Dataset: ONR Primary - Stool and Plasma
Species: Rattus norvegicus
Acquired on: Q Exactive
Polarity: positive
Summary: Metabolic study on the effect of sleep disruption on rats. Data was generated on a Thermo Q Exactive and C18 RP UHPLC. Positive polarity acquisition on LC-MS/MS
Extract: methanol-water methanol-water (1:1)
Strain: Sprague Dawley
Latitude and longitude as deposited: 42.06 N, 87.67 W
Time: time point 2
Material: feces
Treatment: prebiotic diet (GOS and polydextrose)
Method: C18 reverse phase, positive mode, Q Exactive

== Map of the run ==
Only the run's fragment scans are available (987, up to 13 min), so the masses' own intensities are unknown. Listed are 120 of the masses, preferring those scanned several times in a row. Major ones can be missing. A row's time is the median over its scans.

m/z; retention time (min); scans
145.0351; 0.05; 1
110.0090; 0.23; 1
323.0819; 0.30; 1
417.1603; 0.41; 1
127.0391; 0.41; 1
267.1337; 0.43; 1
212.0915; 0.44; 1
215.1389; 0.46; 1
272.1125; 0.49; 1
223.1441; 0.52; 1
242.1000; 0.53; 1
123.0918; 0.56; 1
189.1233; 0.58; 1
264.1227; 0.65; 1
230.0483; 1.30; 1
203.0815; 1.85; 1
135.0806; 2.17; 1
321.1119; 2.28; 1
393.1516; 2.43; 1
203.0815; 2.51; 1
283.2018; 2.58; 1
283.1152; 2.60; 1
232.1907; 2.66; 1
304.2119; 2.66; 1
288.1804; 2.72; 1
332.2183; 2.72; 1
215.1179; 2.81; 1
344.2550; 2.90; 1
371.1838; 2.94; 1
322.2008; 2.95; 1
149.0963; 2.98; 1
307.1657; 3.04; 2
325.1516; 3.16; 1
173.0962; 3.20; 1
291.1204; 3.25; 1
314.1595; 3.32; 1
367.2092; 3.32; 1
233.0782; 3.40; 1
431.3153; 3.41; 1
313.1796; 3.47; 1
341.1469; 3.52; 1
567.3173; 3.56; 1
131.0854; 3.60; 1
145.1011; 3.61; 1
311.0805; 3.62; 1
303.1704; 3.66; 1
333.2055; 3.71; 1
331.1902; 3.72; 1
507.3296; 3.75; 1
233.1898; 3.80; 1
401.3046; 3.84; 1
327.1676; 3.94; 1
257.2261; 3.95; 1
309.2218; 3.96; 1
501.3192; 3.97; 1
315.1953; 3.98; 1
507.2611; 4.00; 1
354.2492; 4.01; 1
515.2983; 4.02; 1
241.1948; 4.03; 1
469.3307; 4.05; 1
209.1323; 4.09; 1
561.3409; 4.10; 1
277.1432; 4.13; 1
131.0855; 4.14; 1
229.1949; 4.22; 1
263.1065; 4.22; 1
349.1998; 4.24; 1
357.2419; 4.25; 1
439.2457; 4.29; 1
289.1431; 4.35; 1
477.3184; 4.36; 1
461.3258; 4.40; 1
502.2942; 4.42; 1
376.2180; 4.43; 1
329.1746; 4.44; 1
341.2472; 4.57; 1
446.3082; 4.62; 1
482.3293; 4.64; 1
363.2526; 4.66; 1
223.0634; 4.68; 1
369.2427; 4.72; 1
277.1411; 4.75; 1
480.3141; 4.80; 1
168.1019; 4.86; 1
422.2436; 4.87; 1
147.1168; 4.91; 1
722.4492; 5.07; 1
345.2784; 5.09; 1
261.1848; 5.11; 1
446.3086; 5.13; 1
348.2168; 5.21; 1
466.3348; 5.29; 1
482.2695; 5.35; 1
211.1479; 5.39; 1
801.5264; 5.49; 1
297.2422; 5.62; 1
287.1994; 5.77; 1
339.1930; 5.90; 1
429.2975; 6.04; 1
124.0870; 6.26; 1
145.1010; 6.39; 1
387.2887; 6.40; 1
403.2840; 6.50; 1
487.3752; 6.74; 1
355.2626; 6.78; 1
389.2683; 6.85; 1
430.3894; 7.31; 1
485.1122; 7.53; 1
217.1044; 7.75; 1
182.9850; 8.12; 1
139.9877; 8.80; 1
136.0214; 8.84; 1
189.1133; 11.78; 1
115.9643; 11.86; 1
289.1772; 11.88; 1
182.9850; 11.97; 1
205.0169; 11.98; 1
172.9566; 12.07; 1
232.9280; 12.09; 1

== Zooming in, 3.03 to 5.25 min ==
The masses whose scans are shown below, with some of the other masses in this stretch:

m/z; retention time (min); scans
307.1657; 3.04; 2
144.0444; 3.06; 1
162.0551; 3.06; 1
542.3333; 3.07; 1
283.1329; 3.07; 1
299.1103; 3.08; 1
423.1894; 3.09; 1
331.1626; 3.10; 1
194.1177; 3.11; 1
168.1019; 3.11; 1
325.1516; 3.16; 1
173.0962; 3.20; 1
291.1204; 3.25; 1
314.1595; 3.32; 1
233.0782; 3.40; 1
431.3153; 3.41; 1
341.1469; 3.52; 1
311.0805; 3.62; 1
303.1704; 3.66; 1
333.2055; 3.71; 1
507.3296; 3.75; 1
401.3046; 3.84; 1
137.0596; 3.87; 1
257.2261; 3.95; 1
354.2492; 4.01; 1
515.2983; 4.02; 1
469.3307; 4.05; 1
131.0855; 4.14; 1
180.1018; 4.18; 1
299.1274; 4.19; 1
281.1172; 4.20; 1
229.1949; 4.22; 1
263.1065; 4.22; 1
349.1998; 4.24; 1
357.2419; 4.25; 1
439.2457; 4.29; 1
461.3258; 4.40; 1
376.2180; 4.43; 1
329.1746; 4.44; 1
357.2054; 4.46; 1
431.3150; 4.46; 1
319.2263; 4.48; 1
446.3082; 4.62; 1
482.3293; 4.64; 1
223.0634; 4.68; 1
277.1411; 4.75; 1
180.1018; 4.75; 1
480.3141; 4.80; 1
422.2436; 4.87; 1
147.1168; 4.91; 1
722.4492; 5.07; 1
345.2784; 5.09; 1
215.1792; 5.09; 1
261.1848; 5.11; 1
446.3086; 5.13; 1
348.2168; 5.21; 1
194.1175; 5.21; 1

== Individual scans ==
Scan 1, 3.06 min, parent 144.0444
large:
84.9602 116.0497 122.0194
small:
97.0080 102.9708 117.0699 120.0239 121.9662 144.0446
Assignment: Losses from the precursor: CO to 116.0497. Best ion formula, uncertain: C9H6NO+. A better scan would help confirm this. Some main peaks are unassigned, so the spectrum may be mixed.

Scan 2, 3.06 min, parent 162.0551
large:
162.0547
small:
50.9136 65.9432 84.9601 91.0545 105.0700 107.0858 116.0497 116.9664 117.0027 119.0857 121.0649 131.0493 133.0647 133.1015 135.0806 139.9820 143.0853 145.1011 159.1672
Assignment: Losses from the precursor: CH2O2 to 116.0497. Fragment formulas: 116.0497 C8H6N+, 91.0545 C7H7+. Best ion formula, uncertain: C9H8NO2+.

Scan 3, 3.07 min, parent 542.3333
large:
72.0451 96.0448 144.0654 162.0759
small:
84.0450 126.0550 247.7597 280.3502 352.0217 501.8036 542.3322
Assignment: Small ions: 144.0654 C6H10NO3+, 126.0550 C6H8NO2+, 96.0448 C5H6NO+, 84.0450 C4H6NO+. No formula scored well. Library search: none.

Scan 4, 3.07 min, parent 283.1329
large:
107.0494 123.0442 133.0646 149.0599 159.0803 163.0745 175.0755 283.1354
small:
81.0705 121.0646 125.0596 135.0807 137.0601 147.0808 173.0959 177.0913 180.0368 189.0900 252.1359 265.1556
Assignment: Formula candidates: C18H19O3+ 0.86. Under C18H19O3+: assigned ions: 123.0442 C7H7O2+, 107.0494 C7H7O+. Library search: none.

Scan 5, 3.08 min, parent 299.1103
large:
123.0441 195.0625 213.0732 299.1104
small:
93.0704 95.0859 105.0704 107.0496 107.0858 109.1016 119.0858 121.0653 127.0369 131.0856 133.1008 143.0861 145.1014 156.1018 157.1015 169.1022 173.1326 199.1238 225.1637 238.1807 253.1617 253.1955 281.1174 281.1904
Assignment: Fragment formulas: 213.0732 C8H14NaO5+, 195.0625 C8H12NaO4+, 123.0441 C7H7O2+, 121.0653 C8H9O+, 119.0858 C9H11+, 107.0496 C7H7O+. Tentatively 3R-[3R-(3R-Hydroxybutyryloxy)-butyryloxy)buteric acid, CC(O)CC(=O)OC(C)CC(=O)OC(C)CC(=O)O or a related isomer (C12H20O7, [M+Na]+).
Ranked candidates for C12H20O7 [M+Na]+: 3R-[3R-(3R-Hydroxybutyryloxy)-butyryloxy)buteric acid, CC(O)CC(=O)OC(C)CC(=O)OC(C)CC(=O)O: 0.36 | something else: 0.64

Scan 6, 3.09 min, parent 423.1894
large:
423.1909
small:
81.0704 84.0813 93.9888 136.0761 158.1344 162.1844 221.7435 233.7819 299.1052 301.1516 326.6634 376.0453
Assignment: Best ion formula, uncertain: C22H28N2NaO5+. Another ion of the same compound would help confirm this.

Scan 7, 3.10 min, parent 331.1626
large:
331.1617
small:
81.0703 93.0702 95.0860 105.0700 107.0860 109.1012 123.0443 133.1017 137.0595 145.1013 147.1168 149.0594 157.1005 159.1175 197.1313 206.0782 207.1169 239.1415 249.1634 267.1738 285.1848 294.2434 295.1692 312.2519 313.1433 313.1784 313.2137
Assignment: Small ions: 123.0443 C7H7O2+, 107.0860 C8H11+, 105.0700 C8H9+, 95.0860 C7H11+, 81.0703 C6H9+. No formula scored well. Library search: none.

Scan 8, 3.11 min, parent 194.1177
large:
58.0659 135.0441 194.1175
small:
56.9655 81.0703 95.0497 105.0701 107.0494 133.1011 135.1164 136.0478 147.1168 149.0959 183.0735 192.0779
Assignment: Losses from the precursor: C3H9N to 135.0441. Assigned product ions: 135.0441 C8H7O2+, 133.1011 C10H13+, 58.0659 C3H8N+. Tentatively (4-carboxyphenyl)methyl-trimethylazanium, C[N+](C)(C)Cc1ccc(C(=O)O)cc1 (C11H16NO2, [M]+).
Ranked candidates for C11H16NO2 [M]+: (4-carboxyphenyl)methyl-trimethylazanium, C[N+](C)(C)Cc1ccc(C(=O)O)cc1: 0.54 | (3-carboxyphenyl)methyl-trimethylazanium, C[N+](C)(C)Cc1cccc(C(=O)O)c1: 0.06 | something else: 0.40

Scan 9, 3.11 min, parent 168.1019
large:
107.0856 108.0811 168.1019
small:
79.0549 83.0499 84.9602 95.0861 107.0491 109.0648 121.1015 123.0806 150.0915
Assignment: Losses from the precursor: C2H4O2 to 108.0811. Fragments: 150.0915 C9H12NO+, 123.0806 C8H11O+, 109.0648 C7H9O+, 108.0811 C7H10N+, 107.0856 C8H11+, 79.0549 C6H7+. C9H14NO2+; most likely C9H13NO2 as [M+H]+. No structure assigned.

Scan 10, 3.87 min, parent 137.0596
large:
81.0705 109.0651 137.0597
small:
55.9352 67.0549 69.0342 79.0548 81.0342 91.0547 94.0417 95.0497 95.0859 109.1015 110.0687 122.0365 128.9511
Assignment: Peaks explained: 109.0651 C7H9O+, 81.0705 C6H9+, 79.0548 C6H7+. Composition C8H9O2+; not identified further.
Ranked candidates for C8H8O2 [M+H]+: 2,5-Dimethyl-1,4-benzoquinone, CC1=CC(=O)C(C)=CC1=O: 0.08 | Phenylacetic acid, O=C(O)Cc1ccccc1: 0.05 | something else: 0.87

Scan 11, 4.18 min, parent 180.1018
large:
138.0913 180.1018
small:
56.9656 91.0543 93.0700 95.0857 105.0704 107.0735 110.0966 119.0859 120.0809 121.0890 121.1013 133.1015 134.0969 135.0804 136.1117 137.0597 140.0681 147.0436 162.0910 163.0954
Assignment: Composition C10H14NO2+; not identified further.

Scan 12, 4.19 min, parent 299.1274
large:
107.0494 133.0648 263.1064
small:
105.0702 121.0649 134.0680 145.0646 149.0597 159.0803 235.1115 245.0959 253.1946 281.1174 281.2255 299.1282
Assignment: Assigned ions: 133.0648 C9H9O+, 107.0494 C7H7O+. [M+H]+, C18H18O4, O=C1OCC(Cc2cccc(O)c2)C1Cc1cccc(O)c1, Enterolactone [level 2]. Class: Lignans, neolignans and related compounds / Furanoid lignans.

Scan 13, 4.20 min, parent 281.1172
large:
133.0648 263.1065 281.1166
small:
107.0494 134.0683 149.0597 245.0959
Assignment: Comes out with scan 12, and together they fit one molecule, C18H18O4, as [M+H]+ there and [M+H-H2O]+ here. That would make the ion C18H17O3+.

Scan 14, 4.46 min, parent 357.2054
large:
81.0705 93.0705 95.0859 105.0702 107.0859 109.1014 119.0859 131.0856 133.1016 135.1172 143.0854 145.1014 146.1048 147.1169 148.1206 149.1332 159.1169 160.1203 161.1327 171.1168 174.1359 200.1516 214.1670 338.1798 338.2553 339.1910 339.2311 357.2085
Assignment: Best ion formula, uncertain: C22H29O4+. The call may need more than this one scan.

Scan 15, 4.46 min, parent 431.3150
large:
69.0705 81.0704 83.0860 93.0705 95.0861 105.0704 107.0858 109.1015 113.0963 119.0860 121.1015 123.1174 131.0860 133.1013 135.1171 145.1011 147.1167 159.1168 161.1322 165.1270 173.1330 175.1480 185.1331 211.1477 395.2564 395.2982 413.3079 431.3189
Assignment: Peaks explained: 159.1168 C12H15+, 121.1015 C9H13+, 109.1015 C8H13+, 95.0861 C7H11+. Composition C27H43O4+; not identified further. Likely class: Steroids and steroid derivatives.

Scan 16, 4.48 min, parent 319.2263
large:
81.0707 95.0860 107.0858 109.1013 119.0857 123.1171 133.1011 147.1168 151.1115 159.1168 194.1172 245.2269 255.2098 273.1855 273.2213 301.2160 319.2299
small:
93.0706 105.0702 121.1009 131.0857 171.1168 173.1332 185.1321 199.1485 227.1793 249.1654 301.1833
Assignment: Losses from the precursor: H2O to 301.2160, CH2O2 to 273.2213, C2H6O to 273.1855, CH2O2 + H2O to 255.2098. Small ions: 159.1168 C12H15+, 147.1168 C11H15+, 133.1011 C10H13+, 109.1013 C8H13+, 95.0860 C7H11+. No formula scored well. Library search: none.

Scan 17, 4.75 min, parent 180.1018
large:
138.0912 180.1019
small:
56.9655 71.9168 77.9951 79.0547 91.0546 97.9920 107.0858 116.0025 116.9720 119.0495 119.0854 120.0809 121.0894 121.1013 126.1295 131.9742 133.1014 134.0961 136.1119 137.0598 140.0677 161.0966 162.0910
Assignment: Assigned product ions: 162.0910 C10H12NO+, 138.0912 C8H12NO+, 137.0598 C8H9O2+, 136.1119 C9H14N+, 121.1013 C9H13+, 120.0809 C8H10N+. Composition C10H14NO2+; not identified further.

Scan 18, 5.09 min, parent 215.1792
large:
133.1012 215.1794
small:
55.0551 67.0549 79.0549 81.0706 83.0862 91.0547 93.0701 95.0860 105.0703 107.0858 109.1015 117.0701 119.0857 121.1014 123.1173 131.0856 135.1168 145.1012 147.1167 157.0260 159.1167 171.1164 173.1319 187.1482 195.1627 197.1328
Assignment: Peaks explained: 159.1167 C12H15+, 145.1012 C11H13+, 133.1012 C10H13+, 119.0857 C9H11+. Composition C16H23+; not identified further. Possibly formed in the source.

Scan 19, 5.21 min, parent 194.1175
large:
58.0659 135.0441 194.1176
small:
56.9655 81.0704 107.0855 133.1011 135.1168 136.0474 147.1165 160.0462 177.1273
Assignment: Composition C11H16NO2+; not identified further.

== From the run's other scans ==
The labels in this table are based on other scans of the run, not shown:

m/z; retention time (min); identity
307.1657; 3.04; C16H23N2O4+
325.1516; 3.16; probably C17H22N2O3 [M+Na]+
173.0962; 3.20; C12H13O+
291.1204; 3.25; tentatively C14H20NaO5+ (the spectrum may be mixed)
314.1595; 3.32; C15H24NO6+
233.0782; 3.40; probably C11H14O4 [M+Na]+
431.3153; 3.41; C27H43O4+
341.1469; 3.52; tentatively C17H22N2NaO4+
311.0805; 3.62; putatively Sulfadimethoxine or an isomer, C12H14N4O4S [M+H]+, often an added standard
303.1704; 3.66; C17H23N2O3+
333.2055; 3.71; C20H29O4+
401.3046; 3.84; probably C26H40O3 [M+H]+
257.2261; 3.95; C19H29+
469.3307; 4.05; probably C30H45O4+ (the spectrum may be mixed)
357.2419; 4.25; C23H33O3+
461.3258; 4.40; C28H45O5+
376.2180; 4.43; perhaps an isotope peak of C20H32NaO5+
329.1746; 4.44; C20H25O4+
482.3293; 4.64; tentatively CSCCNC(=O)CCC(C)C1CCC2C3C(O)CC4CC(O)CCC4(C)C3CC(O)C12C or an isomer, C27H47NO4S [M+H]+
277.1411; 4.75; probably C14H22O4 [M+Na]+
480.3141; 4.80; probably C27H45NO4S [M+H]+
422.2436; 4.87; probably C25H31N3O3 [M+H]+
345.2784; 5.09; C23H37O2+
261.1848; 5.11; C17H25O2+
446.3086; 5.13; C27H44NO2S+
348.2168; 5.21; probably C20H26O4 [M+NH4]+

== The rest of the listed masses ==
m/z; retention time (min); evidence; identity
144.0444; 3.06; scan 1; tentatively C9H6NO+ (the spectrum may be mixed)
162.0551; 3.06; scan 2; tentatively C9H8NO2+
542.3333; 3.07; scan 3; unlabelled
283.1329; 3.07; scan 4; unlabelled
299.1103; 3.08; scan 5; tentatively 3R-[3R-(3R-Hydroxybutyryloxy)-butyryloxy)buteric acid or an isomer, C12H20O7 [M+Na]+
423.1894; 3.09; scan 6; tentatively C22H28N2NaO5+
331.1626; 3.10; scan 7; unlabelled
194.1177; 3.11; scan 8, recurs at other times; tentatively (4-carboxyphenyl)methyl-trimethylazanium, C11H16NO2 [M]+, usually a lab contaminant (perhaps background, or a peak's tail)
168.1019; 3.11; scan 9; probably C9H13NO2 [M+H]+
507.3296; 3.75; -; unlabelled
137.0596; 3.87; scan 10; C8H9O2+
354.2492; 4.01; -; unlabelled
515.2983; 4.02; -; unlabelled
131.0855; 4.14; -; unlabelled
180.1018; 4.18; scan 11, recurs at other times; C10H14NO2+ (perhaps background, or a peak's tail)
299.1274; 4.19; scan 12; putatively Enterolactone, C18H18O4 [M+H]+
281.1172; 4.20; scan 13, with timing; probably [M+H-H2O]+ of the molecule that gives 299.1274 (putatively Enterolactone)
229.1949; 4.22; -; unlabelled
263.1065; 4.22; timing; probably [M+H-2H2O]+ of the molecule that gives 299.1274 (putatively Enterolactone)
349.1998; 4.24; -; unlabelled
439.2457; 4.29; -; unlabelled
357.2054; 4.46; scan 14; tentatively C22H29O4+
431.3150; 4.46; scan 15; C27H43O4+
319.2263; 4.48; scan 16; unlabelled
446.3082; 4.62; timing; probably [M+H-2H2O]+ of the molecule that gives 482.3293 (C27H47NO4S)
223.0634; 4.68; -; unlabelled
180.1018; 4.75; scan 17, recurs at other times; C10H14NO2+ (perhaps background, or a peak's tail)
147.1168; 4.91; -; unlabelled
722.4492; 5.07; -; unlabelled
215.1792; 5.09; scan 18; C16H23+
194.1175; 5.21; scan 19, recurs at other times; C11H16NO2+ (perhaps background, or a peak's tail)

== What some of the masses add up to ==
- At 4.19 min, 3 masses probably come from one molecule, putatively Enterolactone (C18H18O4): 299.1274 [M+H]+, 281.1172 [M+H-H2O]+ and 263.1065 [M+H-2H2O]+.
- At 4.64 min, 2 masses probably come from one molecule, tentatively CSCCNC(=O)CCC(C)C1CCC2C3C(O)CC4CC(O)CCC4(C)C3CC(O)C12C or an isomer (C27H47NO4S): 482.3293 [M+H]+ and 446.3082 [M+H-2H2O]+.